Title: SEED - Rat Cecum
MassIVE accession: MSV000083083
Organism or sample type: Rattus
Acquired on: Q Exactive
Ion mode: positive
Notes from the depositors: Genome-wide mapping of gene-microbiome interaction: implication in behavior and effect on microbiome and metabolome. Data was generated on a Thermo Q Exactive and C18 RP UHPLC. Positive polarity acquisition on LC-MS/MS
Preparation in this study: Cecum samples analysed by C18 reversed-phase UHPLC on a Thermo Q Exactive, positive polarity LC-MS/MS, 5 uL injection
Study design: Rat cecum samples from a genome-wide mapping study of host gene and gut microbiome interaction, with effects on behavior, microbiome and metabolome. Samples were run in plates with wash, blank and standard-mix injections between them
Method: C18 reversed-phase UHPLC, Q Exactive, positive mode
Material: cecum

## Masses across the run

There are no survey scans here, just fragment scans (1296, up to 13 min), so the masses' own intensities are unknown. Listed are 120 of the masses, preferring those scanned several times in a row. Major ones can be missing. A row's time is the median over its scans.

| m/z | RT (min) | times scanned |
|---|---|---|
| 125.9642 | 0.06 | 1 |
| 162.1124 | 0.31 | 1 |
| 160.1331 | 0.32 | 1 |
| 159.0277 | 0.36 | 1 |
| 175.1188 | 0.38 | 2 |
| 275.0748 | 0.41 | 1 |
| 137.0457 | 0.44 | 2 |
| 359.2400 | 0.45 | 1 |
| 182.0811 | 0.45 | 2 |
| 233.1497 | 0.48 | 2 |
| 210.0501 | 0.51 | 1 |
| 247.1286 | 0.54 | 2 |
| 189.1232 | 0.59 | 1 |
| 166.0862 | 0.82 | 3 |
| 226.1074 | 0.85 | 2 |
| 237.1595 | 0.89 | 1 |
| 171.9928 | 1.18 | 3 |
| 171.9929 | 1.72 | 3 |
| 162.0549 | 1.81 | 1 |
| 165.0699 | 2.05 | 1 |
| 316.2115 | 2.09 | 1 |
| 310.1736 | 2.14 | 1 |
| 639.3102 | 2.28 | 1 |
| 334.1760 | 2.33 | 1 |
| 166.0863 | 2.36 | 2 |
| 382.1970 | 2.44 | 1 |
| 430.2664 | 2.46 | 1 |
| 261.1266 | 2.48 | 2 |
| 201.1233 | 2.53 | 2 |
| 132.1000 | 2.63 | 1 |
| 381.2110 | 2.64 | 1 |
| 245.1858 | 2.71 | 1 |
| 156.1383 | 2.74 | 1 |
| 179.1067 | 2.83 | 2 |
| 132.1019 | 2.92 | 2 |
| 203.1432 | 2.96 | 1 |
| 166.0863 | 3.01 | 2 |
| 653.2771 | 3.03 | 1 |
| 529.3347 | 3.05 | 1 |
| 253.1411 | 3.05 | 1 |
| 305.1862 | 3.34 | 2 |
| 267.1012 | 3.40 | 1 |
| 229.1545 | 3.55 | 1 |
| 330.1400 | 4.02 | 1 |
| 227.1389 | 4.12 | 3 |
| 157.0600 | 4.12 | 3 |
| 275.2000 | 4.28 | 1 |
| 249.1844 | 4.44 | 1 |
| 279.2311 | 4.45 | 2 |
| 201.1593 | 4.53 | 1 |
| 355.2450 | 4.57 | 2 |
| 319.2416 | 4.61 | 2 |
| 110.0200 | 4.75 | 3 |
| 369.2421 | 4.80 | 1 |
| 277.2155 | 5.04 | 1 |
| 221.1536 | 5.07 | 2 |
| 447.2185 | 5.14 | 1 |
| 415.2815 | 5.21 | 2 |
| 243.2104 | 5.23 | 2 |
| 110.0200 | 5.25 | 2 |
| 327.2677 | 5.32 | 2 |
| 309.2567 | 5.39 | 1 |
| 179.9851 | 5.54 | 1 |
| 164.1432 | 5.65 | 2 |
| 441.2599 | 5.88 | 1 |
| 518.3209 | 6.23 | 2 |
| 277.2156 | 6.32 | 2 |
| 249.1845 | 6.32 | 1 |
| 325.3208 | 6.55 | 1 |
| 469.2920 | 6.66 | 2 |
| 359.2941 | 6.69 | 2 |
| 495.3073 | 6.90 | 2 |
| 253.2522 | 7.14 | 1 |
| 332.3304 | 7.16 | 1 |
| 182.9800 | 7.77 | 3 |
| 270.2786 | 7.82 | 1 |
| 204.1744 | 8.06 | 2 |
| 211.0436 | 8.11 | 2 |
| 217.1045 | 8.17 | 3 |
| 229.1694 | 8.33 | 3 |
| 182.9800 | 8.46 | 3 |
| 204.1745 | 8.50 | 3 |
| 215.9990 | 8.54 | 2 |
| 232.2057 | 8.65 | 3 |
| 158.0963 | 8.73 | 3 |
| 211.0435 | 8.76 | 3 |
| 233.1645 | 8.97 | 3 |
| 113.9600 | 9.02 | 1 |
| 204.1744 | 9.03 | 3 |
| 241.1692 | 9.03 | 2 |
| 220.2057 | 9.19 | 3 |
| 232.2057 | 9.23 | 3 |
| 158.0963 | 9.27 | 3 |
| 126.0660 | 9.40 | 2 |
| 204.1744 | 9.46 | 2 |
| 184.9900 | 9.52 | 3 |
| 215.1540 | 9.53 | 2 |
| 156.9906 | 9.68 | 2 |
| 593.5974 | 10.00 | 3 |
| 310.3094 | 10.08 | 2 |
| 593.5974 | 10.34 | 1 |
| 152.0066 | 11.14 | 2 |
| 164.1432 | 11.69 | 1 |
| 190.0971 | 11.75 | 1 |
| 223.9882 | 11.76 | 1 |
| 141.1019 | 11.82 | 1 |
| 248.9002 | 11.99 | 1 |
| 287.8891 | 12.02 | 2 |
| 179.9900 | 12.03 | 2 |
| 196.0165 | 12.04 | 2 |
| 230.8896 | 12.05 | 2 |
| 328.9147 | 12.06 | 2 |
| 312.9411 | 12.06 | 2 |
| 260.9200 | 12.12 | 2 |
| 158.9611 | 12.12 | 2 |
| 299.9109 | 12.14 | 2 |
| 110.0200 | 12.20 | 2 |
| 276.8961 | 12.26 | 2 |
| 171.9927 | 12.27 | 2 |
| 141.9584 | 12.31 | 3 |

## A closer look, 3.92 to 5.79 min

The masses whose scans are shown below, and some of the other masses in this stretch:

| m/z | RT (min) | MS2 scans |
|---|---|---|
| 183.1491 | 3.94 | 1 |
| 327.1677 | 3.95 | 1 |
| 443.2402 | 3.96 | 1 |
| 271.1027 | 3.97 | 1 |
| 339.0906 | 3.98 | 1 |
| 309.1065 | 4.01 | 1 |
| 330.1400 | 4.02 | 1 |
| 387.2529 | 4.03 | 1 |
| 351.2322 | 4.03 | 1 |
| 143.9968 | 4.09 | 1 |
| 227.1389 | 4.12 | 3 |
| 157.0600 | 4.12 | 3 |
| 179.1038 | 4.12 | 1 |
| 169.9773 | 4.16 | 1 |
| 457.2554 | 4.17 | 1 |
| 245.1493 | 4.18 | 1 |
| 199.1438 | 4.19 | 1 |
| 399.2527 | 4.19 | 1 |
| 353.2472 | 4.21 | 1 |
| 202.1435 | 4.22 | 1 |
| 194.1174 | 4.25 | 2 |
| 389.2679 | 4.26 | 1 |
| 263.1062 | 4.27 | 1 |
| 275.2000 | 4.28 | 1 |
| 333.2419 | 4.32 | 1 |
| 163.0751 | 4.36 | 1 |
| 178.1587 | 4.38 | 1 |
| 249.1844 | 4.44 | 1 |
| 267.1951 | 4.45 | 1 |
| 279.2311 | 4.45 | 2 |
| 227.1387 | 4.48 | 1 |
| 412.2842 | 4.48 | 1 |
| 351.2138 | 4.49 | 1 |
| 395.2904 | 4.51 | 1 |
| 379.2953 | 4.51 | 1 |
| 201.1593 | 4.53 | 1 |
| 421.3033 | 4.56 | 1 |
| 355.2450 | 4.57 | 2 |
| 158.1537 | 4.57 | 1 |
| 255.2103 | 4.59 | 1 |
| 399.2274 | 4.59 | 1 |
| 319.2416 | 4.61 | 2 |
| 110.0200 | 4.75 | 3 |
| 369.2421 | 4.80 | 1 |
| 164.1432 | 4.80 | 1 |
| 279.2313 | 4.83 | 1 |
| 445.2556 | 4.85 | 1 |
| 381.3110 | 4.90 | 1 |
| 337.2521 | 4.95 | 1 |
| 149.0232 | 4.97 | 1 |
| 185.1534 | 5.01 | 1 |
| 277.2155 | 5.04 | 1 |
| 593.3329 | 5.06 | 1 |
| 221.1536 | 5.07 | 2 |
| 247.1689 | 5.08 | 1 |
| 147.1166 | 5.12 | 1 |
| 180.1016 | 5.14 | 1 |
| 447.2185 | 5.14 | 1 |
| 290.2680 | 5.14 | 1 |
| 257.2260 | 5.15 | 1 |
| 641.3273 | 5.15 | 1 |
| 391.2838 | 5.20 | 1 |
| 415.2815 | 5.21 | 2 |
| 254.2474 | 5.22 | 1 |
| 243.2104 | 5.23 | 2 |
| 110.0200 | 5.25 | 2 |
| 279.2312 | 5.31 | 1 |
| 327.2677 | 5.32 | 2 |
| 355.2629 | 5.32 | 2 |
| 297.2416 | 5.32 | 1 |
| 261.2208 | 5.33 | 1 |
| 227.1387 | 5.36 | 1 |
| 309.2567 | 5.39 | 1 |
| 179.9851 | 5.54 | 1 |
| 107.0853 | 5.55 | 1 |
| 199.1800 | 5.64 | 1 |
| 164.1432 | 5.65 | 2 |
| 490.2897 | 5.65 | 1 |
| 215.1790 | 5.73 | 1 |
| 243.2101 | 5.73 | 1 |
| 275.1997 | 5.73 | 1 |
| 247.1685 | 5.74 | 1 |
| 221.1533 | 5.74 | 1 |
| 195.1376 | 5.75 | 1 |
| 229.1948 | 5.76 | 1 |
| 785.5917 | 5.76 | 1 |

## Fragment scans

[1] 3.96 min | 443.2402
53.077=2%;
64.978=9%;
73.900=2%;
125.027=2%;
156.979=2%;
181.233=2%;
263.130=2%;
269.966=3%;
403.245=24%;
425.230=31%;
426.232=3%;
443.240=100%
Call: The ion is C24H36NaO6+. This scan alone may not settle the call. Confidence 0.94.
Annotated peaks: 425.230 C24H34NaO5+ loss of H2O; 443.240 C24H36NaO6+ precursor

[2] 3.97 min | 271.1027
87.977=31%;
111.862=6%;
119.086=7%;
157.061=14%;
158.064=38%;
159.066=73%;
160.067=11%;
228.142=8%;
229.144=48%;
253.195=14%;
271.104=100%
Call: Small ions: 157.061 C6H9N2O3+.

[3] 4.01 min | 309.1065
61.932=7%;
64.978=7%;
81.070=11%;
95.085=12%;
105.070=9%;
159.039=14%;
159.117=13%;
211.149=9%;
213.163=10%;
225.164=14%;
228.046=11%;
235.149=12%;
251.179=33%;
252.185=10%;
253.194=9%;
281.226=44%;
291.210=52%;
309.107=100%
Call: Small ions: 105.070 C8H9+, 95.085 C7H11+, 81.070 C6H9+.

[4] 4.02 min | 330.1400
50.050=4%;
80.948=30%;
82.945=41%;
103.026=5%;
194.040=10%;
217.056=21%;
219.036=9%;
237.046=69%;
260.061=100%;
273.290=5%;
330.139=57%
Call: The ion is C12H20N5O6+. Another ion of the same compound would help confirm this.

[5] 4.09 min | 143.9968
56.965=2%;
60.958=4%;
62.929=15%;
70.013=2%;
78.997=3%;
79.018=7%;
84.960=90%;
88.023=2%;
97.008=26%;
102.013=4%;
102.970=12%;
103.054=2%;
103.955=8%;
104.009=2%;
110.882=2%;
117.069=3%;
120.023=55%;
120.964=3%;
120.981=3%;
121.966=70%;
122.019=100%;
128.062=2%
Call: Reads as inorganic or metal-containing ion. This scan alone may not settle the call. Confidence 0.78.

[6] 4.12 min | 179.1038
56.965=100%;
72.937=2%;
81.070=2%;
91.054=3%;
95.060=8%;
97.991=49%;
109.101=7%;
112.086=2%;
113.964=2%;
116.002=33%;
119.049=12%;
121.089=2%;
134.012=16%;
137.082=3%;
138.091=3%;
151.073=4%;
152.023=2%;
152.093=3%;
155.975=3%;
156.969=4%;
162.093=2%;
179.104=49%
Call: Tentative composition C9H16NaO2+. Another ion of the same compound would help confirm this. Much of the strong signal is not assigned to this ion.

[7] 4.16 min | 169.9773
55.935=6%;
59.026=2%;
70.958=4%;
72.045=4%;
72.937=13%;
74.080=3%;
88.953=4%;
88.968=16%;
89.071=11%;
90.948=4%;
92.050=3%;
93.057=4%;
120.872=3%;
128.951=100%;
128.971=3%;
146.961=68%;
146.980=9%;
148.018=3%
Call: Reads as inorganic or metal-containing ion. Confidence 0.80.

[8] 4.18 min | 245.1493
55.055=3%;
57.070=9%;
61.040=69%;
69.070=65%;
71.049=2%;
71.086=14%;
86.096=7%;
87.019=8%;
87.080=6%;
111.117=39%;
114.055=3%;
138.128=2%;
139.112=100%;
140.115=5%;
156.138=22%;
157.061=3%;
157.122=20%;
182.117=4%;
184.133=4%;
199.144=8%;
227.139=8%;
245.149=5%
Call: [M+H]+ of C11H20N2O4; best candidate, uncertain: 2-(carbamoylcarbamoyl)-2-ethyl-3-methylhexanoic acid, CCCC(C)C(CC)(C(=O)O)C(=O)NC(N)=O. Confidence 0.67. Class: Carboxylic acids and derivatives.
Structure candidates for C11H20N2O4 [M+H]+, most likely first: 2-(carbamoylcarbamoyl)-2-ethyl-3-methylhexanoic acid, CCCC(C)C(CC)(C(=O)O)C(=O)NC(N)=O, p=0.67; other, p=0.33
Annotated peaks: 57.070 C4H9+; 69.070 C5H9+; 71.086 C5H11+; 86.096 C5H12N+; 87.019 C2H3N2O2+; 87.080 C5H11O+; 111.117 C8H15+; 139.112 C9H15O+; 156.138 C9H18NO+ loss of C2H3NO3; 157.122 C9H17O2+ loss of C2H4N2O2; 199.144 C10H19N2O2+ loss of CH2O2; 227.139 C11H19N2O3+ loss of H2O; 245.149 C11H21N2O4+ precursor

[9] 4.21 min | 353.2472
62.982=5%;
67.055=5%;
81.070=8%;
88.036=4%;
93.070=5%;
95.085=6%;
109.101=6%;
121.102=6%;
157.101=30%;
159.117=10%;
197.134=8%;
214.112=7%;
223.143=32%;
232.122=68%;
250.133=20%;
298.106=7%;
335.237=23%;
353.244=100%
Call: Neutral losses: H2O to 335.237. Small ions: 159.117 C12H15+, 157.101 C12H13+, 109.101 C8H13+, 95.085 C7H11+, 93.070 C7H9+, 81.070 C6H9+, 67.055 C5H7+.

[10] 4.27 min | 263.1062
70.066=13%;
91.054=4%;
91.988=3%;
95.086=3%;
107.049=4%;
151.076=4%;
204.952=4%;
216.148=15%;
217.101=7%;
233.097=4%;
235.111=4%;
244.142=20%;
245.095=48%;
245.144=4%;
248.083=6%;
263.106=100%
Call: Neutral losses: H2O to 245.095, CH2O2 to 217.101. Small ions: 91.054 C7H7+, 70.066 C4H8N+.

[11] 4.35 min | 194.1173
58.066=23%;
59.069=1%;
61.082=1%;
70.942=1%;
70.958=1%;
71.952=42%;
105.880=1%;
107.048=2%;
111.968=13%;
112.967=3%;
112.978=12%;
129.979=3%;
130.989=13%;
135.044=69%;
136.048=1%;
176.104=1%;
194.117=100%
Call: Likely formula C11H16NO2 ([M]+, ion C11H16NO2+). Confidence 0.81.
Structure candidates for C11H16NO2 [M]+, most likely first: (4-carboxyphenyl)methyl-trimethylazanium, C[N+](C)(C)Cc1ccc(C(=O)O)cc1, p=0.48; (3-carboxyphenyl)methyl-trimethylazanium, C[N+](C)(C)Cc1cccc(C(=O)O)c1, p=0.03; other, p=0.49
Annotated peaks: 58.066 C3H8N+; 135.044 C8H7O2+ loss of C3H9N; 194.117 C11H16NO2+ precursor

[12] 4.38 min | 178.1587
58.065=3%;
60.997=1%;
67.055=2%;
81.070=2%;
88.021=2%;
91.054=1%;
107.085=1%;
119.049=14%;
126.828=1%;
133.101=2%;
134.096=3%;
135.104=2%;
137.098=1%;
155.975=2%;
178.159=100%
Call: Tentative composition C12H20N+.

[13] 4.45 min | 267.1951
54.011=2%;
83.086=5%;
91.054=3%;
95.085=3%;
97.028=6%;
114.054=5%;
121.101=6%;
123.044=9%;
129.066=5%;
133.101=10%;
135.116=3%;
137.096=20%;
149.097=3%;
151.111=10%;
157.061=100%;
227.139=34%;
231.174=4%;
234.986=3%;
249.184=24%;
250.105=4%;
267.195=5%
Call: Tentative composition C16H27O3+. Much of the strong signal is not assigned to this ion.

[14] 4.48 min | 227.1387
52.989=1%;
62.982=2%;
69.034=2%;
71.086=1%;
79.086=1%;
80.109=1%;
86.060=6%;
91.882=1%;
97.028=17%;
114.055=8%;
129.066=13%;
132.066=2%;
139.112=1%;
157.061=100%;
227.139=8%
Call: [M+H]+ of C11H18N2O3, probably pentobarbital, CCCC(C)C1(CC)C(=O)NC(=O)NC1=O. Confidence 0.74.
Structure candidates for C11H18N2O3 [M+H]+, most likely first: pentobarbital, CCCC(C)C1(CC)C(=O)NC(=O)NC1=O, p=0.74; other, p=0.26
Annotated peaks: 86.060 C4H8NO+; 97.028 C5H5O2+; 114.055 C5H8NO2+; 129.066 C5H9N2O2+ loss of C6H10O; 157.061 C6H9N2O3+ from *C1(CC)C(=O)NC(=O)NC1=O; 227.139 C11H19N2O3+ precursor

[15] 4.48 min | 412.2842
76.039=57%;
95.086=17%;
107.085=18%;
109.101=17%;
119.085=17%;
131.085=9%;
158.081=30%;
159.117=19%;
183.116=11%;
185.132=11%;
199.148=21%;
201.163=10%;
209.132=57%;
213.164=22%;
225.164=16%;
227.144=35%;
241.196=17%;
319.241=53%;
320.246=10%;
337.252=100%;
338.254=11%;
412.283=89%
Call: Likely formula C26H41NO5 ([M+H-2H2O]+, ion C26H38NO3+). Confidence 0.90. Class: Steroids and steroid derivatives.
Annotated peaks: 76.039 C2H6NO2+; 95.086 C7H11+; 107.085 C8H11+; 109.101 C8H13+; 119.085 C9H11+; 131.085 C10H11+; 158.081 C7H12NO3+; 159.117 C12H15+; 183.116 C14H15+; 185.132 C14H17+; 199.148 C15H19+; 201.163 C15H21+; 209.132 C16H17+; 213.164 C16H21+; 225.164 C17H21+; 241.196 C18H25+; 319.241 C24H31+ loss of C2H7NO3; 337.252 C24H33O+ loss of C2H5NO2; 412.283 C26H38NO3+ precursor

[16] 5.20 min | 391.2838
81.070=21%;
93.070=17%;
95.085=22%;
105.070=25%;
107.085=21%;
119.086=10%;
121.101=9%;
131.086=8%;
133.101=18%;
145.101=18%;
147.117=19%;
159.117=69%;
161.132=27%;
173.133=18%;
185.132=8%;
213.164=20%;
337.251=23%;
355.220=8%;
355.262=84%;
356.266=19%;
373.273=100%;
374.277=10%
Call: The ion is C24H39O4+. Confidence 1.00. Class: Steroids and steroid derivatives.
Annotated peaks: 81.070 C6H9+; 93.070 C7H9+; 95.085 C7H11+; 105.070 C8H9+; 107.085 C8H11+; 119.086 C9H11+; 121.101 C9H13+; 131.086 C10H11+; 133.101 C10H13+; 145.101 C11H13+; 147.117 C11H15+; 159.117 C12H15+; 161.132 C12H17+; 173.133 C13H17+; 185.132 C14H17+; 213.164 C16H21+; 337.251 C24H33O+ loss of 3 H2O; 355.262 C24H35O2+ loss of 2 H2O; 373.273 C24H37O3+ loss of H2O

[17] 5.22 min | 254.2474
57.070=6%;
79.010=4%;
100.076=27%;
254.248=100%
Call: The ion is C16H32NO+. Confidence 0.99.
Annotated peaks: 57.070 C4H9+; 100.076 C5H10NO+; 254.248 C16H32NO+ precursor

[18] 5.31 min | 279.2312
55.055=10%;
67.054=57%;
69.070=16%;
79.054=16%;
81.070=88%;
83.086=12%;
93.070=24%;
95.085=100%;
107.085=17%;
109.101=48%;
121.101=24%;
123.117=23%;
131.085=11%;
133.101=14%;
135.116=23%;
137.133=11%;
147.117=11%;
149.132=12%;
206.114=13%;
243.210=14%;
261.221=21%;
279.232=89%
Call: The ion is C18H31O2+. Confidence 1.00. Class: Fatty Acyls.
Annotated peaks: 55.055 C4H7+; 67.054 C5H7+; 69.070 C5H9+; 79.054 C6H7+; 81.070 C6H9+; 83.086 C6H11+; 93.070 C7H9+; 95.085 C7H11+; 107.085 C8H11+; 109.101 C8H13+; 121.101 C9H13+; 123.117 C9H15+; 131.085 C10H11+; 133.101 C10H13+; 135.116 C10H15+; 137.133 C10H17+; 147.117 C11H15+; 149.132 C11H17+; 243.210 C18H27+ loss of 2 H2O; 261.221 C18H29O+ loss of H2O; 279.232 C18H31O2+ precursor

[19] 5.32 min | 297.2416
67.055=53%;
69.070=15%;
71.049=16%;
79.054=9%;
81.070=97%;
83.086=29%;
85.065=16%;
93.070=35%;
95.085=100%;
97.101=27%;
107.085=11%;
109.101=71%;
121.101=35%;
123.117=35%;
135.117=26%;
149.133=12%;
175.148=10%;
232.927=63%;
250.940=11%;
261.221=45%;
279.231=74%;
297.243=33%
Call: The ion is C18H33O3+. Confidence 1.00.
Annotated peaks: 67.055 C5H7+; 69.070 C5H9+; 71.049 C4H7O+; 79.054 C6H7+; 81.070 C6H9+; 83.086 C6H11+; 85.065 C5H9O+; 93.070 C7H9+; 95.085 C7H11+; 97.101 C7H13+; 107.085 C8H11+; 109.101 C8H13+; 121.101 C9H13+; 123.117 C9H15+; 135.117 C10H15+; 149.133 C11H17+; 261.221 C18H29O+ loss of 2 H2O; 279.231 C18H31O2+ loss of H2O; 297.243 C18H33O3+ precursor

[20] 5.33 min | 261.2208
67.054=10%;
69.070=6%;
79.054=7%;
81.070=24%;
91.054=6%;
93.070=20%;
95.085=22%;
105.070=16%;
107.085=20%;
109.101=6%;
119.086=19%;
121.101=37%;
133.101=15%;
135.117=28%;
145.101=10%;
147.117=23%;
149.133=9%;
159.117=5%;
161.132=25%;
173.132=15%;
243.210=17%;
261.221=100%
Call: The ion is C18H29O+. Confidence 1.00.
Annotated peaks: 67.054 C5H7+; 69.070 C5H9+; 79.054 C6H7+; 81.070 C6H9+; 91.054 C7H7+; 93.070 C7H9+; 95.085 C7H11+; 105.070 C8H9+; 107.085 C8H11+; 109.101 C8H13+; 119.086 C9H11+; 121.101 C9H13+; 133.101 C10H13+; 135.117 C10H15+; 145.101 C11H13+; 147.117 C11H15+; 149.133 C11H17+; 159.117 C12H15+; 161.132 C12H17+; 173.132 C13H17+ loss of C5H12O; 243.210 C18H27+ loss of H2O; 261.221 C18H29O+ precursor

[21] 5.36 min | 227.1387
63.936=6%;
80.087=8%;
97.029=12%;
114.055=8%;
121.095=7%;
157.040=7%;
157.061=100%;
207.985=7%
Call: Likely formula C11H18N2O3 ([M+H]+, ion C11H19N2O3+). Confidence 0.97.
Structure candidates for C11H18N2O3 [M+H]+, most likely first: pentobarbital, CCCC(C)C1(CC)C(=O)NC(=O)NC1=O, p=0.26; 5-ethyl-5-pentan-3-yl-1,3-diazinane-2,4,6-trione, CCC(CC)C1(CC)C(=O)NC(=O)NC1=O, p=0.16; 5-ethyl-1-pentan-2-yl-1,3-diazinane-2,4,6-trione, CCCC(C)N1C(=O)NC(=O)C(CC)C1=O, p=0.06; Amobarbital, CCC1(CCC(C)C)C(=O)N=C(O)NC1=O, p=0.04; CCC1C(=O)NC(=O)N(C(CC)CC)C1=O (in silico), p=0.03; other, p=0.45
Annotated peaks: 97.029 C5H5O2+; 114.055 C5H8NO2+; 157.061 C6H9N2O3+ loss of C5H10

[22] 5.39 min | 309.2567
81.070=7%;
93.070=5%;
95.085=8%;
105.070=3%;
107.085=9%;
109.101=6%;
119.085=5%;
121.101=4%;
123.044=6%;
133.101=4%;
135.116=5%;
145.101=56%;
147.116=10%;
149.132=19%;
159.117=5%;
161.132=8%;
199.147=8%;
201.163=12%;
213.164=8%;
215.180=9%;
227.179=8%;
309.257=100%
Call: The ion is C23H33+. Possibly formed in the source. Confidence 0.95.
Annotated peaks: 81.070 C6H9+; 93.070 C7H9+; 95.085 C7H11+; 105.070 C8H9+; 107.085 C8H11+; 109.101 C8H13+; 119.085 C9H11+; 121.101 C9H13+; 133.101 C10H13+; 135.116 C10H15+; 145.101 C11H13+; 147.116 C11H15+; 149.132 C11H17+; 159.117 C12H15+; 161.132 C12H17+; 199.147 C15H19+; 201.163 C15H21+; 213.164 C16H21+ loss of C7H12; 215.180 C16H23+ loss of C7H10; 227.179 C17H23+ loss of C6H10; 309.257 C23H33+ precursor

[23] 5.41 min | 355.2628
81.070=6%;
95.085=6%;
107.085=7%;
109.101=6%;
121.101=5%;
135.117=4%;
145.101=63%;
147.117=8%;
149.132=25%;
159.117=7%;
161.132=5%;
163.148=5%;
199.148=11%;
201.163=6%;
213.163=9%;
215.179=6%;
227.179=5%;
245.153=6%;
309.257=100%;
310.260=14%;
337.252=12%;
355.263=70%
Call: The ion is C24H35O2+. Confidence 1.00.
Annotated peaks: 81.070 C6H9+; 95.085 C7H11+; 107.085 C8H11+; 109.101 C8H13+; 121.101 C9H13+; 135.117 C10H15+; 145.101 C11H13+; 147.117 C11H15+; 149.132 C11H17+; 159.117 C12H15+; 161.132 C12H17+; 163.148 C12H19+; 199.148 C15H19+; 201.163 C15H21+; 213.163 C16H21+; 215.179 C16H23+; 227.179 C17H23+; 245.153 C16H21O2+; 309.257 C23H33+ loss of CH2O2; 337.252 C24H33O+ loss of H2O; 355.263 C24H35O2+ precursor

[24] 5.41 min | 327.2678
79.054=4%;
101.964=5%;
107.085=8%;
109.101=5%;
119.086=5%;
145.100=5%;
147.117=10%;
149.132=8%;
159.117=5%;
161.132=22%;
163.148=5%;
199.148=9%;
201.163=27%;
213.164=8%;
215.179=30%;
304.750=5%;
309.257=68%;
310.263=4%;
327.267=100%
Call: The ion is C23H35O+. Confidence 0.98. Class: Steroids and steroid derivatives.
Annotated peaks: 79.054 C6H7+; 107.085 C8H11+; 109.101 C8H13+; 119.086 C9H11+; 145.100 C11H13+; 147.117 C11H15+; 149.132 C11H17+; 159.117 C12H15+; 161.132 C12H17+; 163.148 C12H19+; 199.148 C15H19+; 201.163 C15H21+; 213.164 C16H21+; 215.179 C16H23+; 309.257 C23H33+ loss of H2O; 327.267 C23H35O+ precursor

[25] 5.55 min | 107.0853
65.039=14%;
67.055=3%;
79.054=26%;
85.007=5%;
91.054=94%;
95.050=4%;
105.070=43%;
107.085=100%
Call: The ion is C8H11+. Confidence 1.00.
Annotated peaks: 65.039 C5H5+ loss of C3H6; 79.054 C6H7+ loss of C2H4; 91.054 C7H7+ loss of CH4; 107.085 C8H11+ precursor

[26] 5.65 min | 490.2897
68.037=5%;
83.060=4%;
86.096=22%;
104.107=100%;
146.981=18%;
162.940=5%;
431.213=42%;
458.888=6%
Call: [M+Na]+ of LPC 14:0, C22H46NO7P. Confidence 0.98.
Annotated peaks: 86.096 C5H12N+; 104.107 C5H14NO+; 146.981 C2H5NaO4P+; 162.940 CHNaO6P+

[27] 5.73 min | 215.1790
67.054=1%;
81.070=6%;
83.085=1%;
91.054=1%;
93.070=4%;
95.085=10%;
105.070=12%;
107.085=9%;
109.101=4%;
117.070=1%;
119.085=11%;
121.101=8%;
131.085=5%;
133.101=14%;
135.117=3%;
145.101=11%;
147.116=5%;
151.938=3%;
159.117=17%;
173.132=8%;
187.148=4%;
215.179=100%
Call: The ion is C16H23+. Confidence 1.00.
Annotated peaks: 67.054 C5H7+; 81.070 C6H9+; 83.085 C6H11+; 91.054 C7H7+; 93.070 C7H9+; 95.085 C7H11+; 105.070 C8H9+; 107.085 C8H11+; 109.101 C8H13+; 117.070 C9H9+ loss of C7H14; 119.085 C9H11+ loss of C7H12; 121.101 C9H13+ loss of C7H10; 131.085 C10H11+ loss of C6H12; 133.101 C10H13+ loss of C6H10; 135.117 C10H15+ loss of C6H8; 145.101 C11H13+ loss of C5H10; 147.116 C11H15+ loss of C5H8; 159.117 C12H15+ loss of C4H8; 173.132 C13H17+ loss of C3H6; 187.148 C14H19+ loss of C2H4; 215.179 C16H23+ precursor

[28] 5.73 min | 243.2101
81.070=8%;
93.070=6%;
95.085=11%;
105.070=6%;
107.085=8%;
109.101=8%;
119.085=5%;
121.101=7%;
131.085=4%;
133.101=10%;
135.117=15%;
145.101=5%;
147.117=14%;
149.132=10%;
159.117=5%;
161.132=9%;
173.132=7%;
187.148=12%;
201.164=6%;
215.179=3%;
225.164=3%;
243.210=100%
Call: The ion is C18H27+. Confidence 1.00.
Annotated peaks: 81.070 C6H9+; 93.070 C7H9+; 95.085 C7H11+; 105.070 C8H9+; 107.085 C8H11+; 109.101 C8H13+; 119.085 C9H11+; 121.101 C9H13+; 131.085 C10H11+; 133.101 C10H13+; 135.117 C10H15+; 145.101 C11H13+ loss of C7H14; 147.117 C11H15+ loss of C7H12; 149.132 C11H17+ loss of C7H10; 159.117 C12H15+ loss of C6H12; 161.132 C12H17+ loss of C6H10; 173.132 C13H17+ loss of C5H10; 187.148 C14H19+ loss of C4H8; 201.164 C15H21+ loss of C3H6; 215.179 C16H23+ loss of C2H4; 243.210 C18H27+ precursor

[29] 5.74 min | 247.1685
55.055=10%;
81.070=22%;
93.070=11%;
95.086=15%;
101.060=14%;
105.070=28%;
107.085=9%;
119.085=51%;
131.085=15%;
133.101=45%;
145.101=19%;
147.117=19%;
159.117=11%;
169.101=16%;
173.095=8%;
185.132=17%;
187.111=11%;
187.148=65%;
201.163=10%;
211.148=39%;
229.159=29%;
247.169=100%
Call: The ion is C16H23O2+. Confidence 1.00.
Annotated peaks: 55.055 C4H7+; 81.070 C6H9+; 93.070 C7H9+; 95.086 C7H11+; 101.060 C5H9O2+; 105.070 C8H9+; 107.085 C8H11+; 119.085 C9H11+; 131.085 C10H11+; 133.101 C10H13+; 145.101 C11H13+; 147.117 C11H15+; 159.117 C12H15+ loss of C4H8O2; 169.101 C13H13+; 173.095 C12H13O+ loss of C4H10O; 185.132 C14H17+ loss of C2H6O2; 187.111 C13H15O+ loss of C3H8O; 187.148 C14H19+ loss of C2H4O2; 201.163 C15H21+ loss of CH2O2; 211.148 C16H19+ loss of 2 H2O; 229.159 C16H21O+ loss of H2O; 247.169 C16H23O2+ precursor

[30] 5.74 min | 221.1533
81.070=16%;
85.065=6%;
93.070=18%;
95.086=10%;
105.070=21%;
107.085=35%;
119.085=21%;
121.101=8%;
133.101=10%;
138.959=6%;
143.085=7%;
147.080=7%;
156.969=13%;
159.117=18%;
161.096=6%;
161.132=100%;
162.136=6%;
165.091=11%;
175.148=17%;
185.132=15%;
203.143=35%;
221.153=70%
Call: The ion is C14H21O2+. Confidence 1.00.
Annotated peaks: 81.070 C6H9+; 85.065 C5H9O+; 93.070 C7H9+; 95.086 C7H11+; 105.070 C8H9+; 107.085 C8H11+; 119.085 C9H11+; 121.101 C9H13+; 133.101 C10H13+ loss of C4H8O2; 143.085 C11H11+; 147.080 C10H11O+ loss of C4H10O; 159.117 C12H15+ loss of C2H6O2; 161.096 C11H13O+ loss of C3H8O; 161.132 C12H17+ loss of C2H4O2; 165.091 C10H13O2+ loss of C4H8; 175.148 C13H19+ loss of CH2O2; 185.132 C14H17+ loss of 2 H2O; 203.143 C14H19O+ loss of H2O; 221.153 C14H21O2+ precursor

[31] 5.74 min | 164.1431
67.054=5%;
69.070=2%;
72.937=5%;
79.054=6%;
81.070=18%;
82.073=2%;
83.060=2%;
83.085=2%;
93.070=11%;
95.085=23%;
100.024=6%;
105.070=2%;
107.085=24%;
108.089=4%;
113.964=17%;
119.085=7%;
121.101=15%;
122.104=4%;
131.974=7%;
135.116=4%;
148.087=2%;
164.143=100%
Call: The ion is C11H18N+. Another ion of the same compound would help confirm this. Confidence 0.97.
Annotated peaks: 67.054 C5H7+ loss of C6H11N; 69.070 C5H9+ loss of C6H9N; 79.054 C6H7+ loss of C5H11N; 81.070 C6H9+ loss of C5H9N; 83.085 C6H11+ loss of C5H7N; 93.070 C7H9+ loss of C4H9N; 95.085 C7H11+ loss of C4H7N; 105.070 C8H9+ loss of C3H9N; 107.085 C8H11+ loss of C3H7N; 119.085 C9H11+ loss of C2H7N; 121.101 C9H13+ loss of C2H5N; 135.116 C10H15+ loss of CH3N; 164.143 C11H18N+ precursor

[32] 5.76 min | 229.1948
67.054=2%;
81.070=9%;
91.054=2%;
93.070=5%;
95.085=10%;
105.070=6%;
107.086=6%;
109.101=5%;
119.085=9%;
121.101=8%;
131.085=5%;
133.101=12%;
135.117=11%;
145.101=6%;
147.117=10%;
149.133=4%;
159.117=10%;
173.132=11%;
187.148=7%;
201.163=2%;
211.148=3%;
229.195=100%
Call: The ion is C17H25+. Confidence 0.99.
Annotated peaks: 67.054 C5H7+; 81.070 C6H9+; 91.054 C7H7+; 93.070 C7H9+; 95.085 C7H11+; 105.070 C8H9+; 107.086 C8H11+; 109.101 C8H13+; 119.085 C9H11+; 121.101 C9H13+; 131.085 C10H11+ loss of C7H14; 133.101 C10H13+ loss of C7H12; 135.117 C10H15+ loss of C7H10; 145.101 C11H13+ loss of C6H12; 147.117 C11H15+ loss of C6H10; 149.133 C11H17+ loss of C6H8; 159.117 C12H15+ loss of C5H10; 173.132 C13H17+ loss of C4H8; 187.148 C14H19+ loss of C3H6; 201.163 C15H21+ loss of C2H4; 229.195 C17H25+ precursor

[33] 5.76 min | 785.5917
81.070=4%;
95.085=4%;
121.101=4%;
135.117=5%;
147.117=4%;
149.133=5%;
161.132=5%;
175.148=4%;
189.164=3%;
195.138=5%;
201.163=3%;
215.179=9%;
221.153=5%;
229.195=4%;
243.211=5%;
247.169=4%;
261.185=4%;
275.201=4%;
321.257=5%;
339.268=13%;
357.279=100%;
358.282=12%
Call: The ion is C48H81O8+. Confidence 1.00. Class: Steroids and steroid derivatives.
Annotated peaks: 81.070 C6H9+; 95.085 C7H11+; 135.117 C10H15+; 147.117 C11H15+; 149.133 C11H17+; 161.132 C12H17+; 175.148 C13H19+; 195.138 C12H19O2+; 215.179 C16H23+; 221.153 C14H21O2+; 229.195 C17H25+; 243.211 C18H27+; 321.257 C24H33+; 339.268 C24H35O+; 357.279 C24H37O2+

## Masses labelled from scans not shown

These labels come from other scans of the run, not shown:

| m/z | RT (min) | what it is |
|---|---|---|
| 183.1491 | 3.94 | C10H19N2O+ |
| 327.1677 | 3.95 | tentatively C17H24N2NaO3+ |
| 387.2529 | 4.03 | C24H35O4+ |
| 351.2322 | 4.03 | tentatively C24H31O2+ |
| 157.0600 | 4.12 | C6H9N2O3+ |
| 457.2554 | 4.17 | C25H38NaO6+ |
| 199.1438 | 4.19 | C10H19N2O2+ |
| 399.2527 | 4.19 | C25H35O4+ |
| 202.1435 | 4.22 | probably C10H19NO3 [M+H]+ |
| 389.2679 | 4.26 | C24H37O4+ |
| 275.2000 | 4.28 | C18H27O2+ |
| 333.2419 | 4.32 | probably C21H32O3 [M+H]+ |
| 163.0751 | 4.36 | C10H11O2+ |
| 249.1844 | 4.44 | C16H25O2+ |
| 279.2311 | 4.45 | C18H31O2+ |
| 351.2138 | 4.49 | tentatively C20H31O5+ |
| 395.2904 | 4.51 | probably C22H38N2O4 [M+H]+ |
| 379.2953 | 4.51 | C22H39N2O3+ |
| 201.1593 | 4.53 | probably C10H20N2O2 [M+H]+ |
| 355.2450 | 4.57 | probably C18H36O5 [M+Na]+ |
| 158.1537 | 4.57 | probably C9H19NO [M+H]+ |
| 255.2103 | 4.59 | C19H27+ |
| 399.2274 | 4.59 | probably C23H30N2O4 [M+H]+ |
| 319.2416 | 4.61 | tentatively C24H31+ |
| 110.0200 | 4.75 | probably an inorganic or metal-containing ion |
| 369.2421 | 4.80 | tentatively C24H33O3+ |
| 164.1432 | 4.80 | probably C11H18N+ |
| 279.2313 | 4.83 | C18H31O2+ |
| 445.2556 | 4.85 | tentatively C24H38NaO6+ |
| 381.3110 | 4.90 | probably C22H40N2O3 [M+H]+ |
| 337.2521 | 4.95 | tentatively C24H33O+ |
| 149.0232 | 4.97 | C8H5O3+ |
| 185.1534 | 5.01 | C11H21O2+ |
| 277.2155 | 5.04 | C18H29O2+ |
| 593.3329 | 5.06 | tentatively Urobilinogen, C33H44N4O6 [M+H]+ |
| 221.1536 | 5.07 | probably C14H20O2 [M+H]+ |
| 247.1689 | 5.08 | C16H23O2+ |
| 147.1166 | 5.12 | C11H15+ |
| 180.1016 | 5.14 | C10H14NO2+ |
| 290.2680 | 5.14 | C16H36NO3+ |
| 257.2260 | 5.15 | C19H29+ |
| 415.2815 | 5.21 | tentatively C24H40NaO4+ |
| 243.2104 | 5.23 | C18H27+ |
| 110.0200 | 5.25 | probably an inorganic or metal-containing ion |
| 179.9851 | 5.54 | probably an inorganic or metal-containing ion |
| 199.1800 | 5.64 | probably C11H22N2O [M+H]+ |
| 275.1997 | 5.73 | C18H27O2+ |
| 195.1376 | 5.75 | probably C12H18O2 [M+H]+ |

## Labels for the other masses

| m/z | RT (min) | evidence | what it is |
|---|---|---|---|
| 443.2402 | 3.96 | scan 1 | probably C24H36NaO6+ |
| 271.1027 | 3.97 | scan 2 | no label |
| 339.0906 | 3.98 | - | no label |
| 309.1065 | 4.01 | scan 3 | no label |
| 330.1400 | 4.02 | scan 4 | probably C12H20N5O6+ |
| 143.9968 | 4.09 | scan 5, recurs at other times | probably an inorganic or metal-containing ion (perhaps background, or a peak's tail) |
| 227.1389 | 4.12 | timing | probably [M+H-H2O]+ of the molecule that gives 245.1493 (C11H20N2O4) |
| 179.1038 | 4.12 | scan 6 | tentatively C9H16NaO2+ (the spectrum may be mixed) |
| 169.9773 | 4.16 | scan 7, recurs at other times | probably an inorganic or metal-containing ion (perhaps background, or a peak's tail) |
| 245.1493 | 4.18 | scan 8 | tentatively 2-(carbamoylcarbamoyl)-2-ethyl-3-methylhexanoic acid, C11H20N2O4 [M+H]+ |
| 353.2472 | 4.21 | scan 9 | no label |
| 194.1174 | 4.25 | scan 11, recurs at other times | probably C11H16NO2 [M]+ (perhaps background, or a peak's tail) |
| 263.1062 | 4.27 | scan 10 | no label |
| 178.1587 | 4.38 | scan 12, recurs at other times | tentatively C12H20N+ (perhaps background, or a peak's tail) |
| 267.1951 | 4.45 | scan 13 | tentatively C16H27O3+ (the spectrum may be mixed) |
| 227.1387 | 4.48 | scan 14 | likely pentobarbital, C11H18N2O3 [M+H]+ |
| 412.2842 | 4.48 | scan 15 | probably C26H41NO5 [M+H-2H2O]+ |
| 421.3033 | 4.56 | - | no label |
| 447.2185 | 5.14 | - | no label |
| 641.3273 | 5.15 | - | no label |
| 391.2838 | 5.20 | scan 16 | C24H39O4+ |
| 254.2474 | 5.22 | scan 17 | C16H32NO+ |
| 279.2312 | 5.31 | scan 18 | C18H31O2+ |
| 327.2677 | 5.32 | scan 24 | C23H35O+ |
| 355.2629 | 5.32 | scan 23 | C24H35O2+ |
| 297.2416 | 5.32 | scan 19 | C18H33O3+ |
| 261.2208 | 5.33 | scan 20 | C18H29O+ |
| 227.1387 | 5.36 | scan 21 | probably C11H18N2O3 [M+H]+ |
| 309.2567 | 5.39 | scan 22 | probably C23H33+ |
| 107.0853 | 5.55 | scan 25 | C8H11+ |
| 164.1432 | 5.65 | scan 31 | probably C11H18N+ |
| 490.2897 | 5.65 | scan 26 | LPC 14:0, C22H46NO7P [M+Na]+ |
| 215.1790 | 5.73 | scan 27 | C16H23+ |
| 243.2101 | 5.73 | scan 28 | C18H27+ |
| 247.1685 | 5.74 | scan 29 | C16H23O2+ |
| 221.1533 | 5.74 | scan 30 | C14H21O2+ |
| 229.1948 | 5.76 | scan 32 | C17H25+ |
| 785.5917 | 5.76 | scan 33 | C48H81O8+ |

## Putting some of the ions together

- At 4.18 min, 2 masses probably come from one molecule, tentatively 2-(carbamoylcarbamoyl)-2-ethyl-3-methylhexanoic acid (C11H20N2O4): 245.1493 [M+H]+ and 227.1389 [M+H-H2O]+.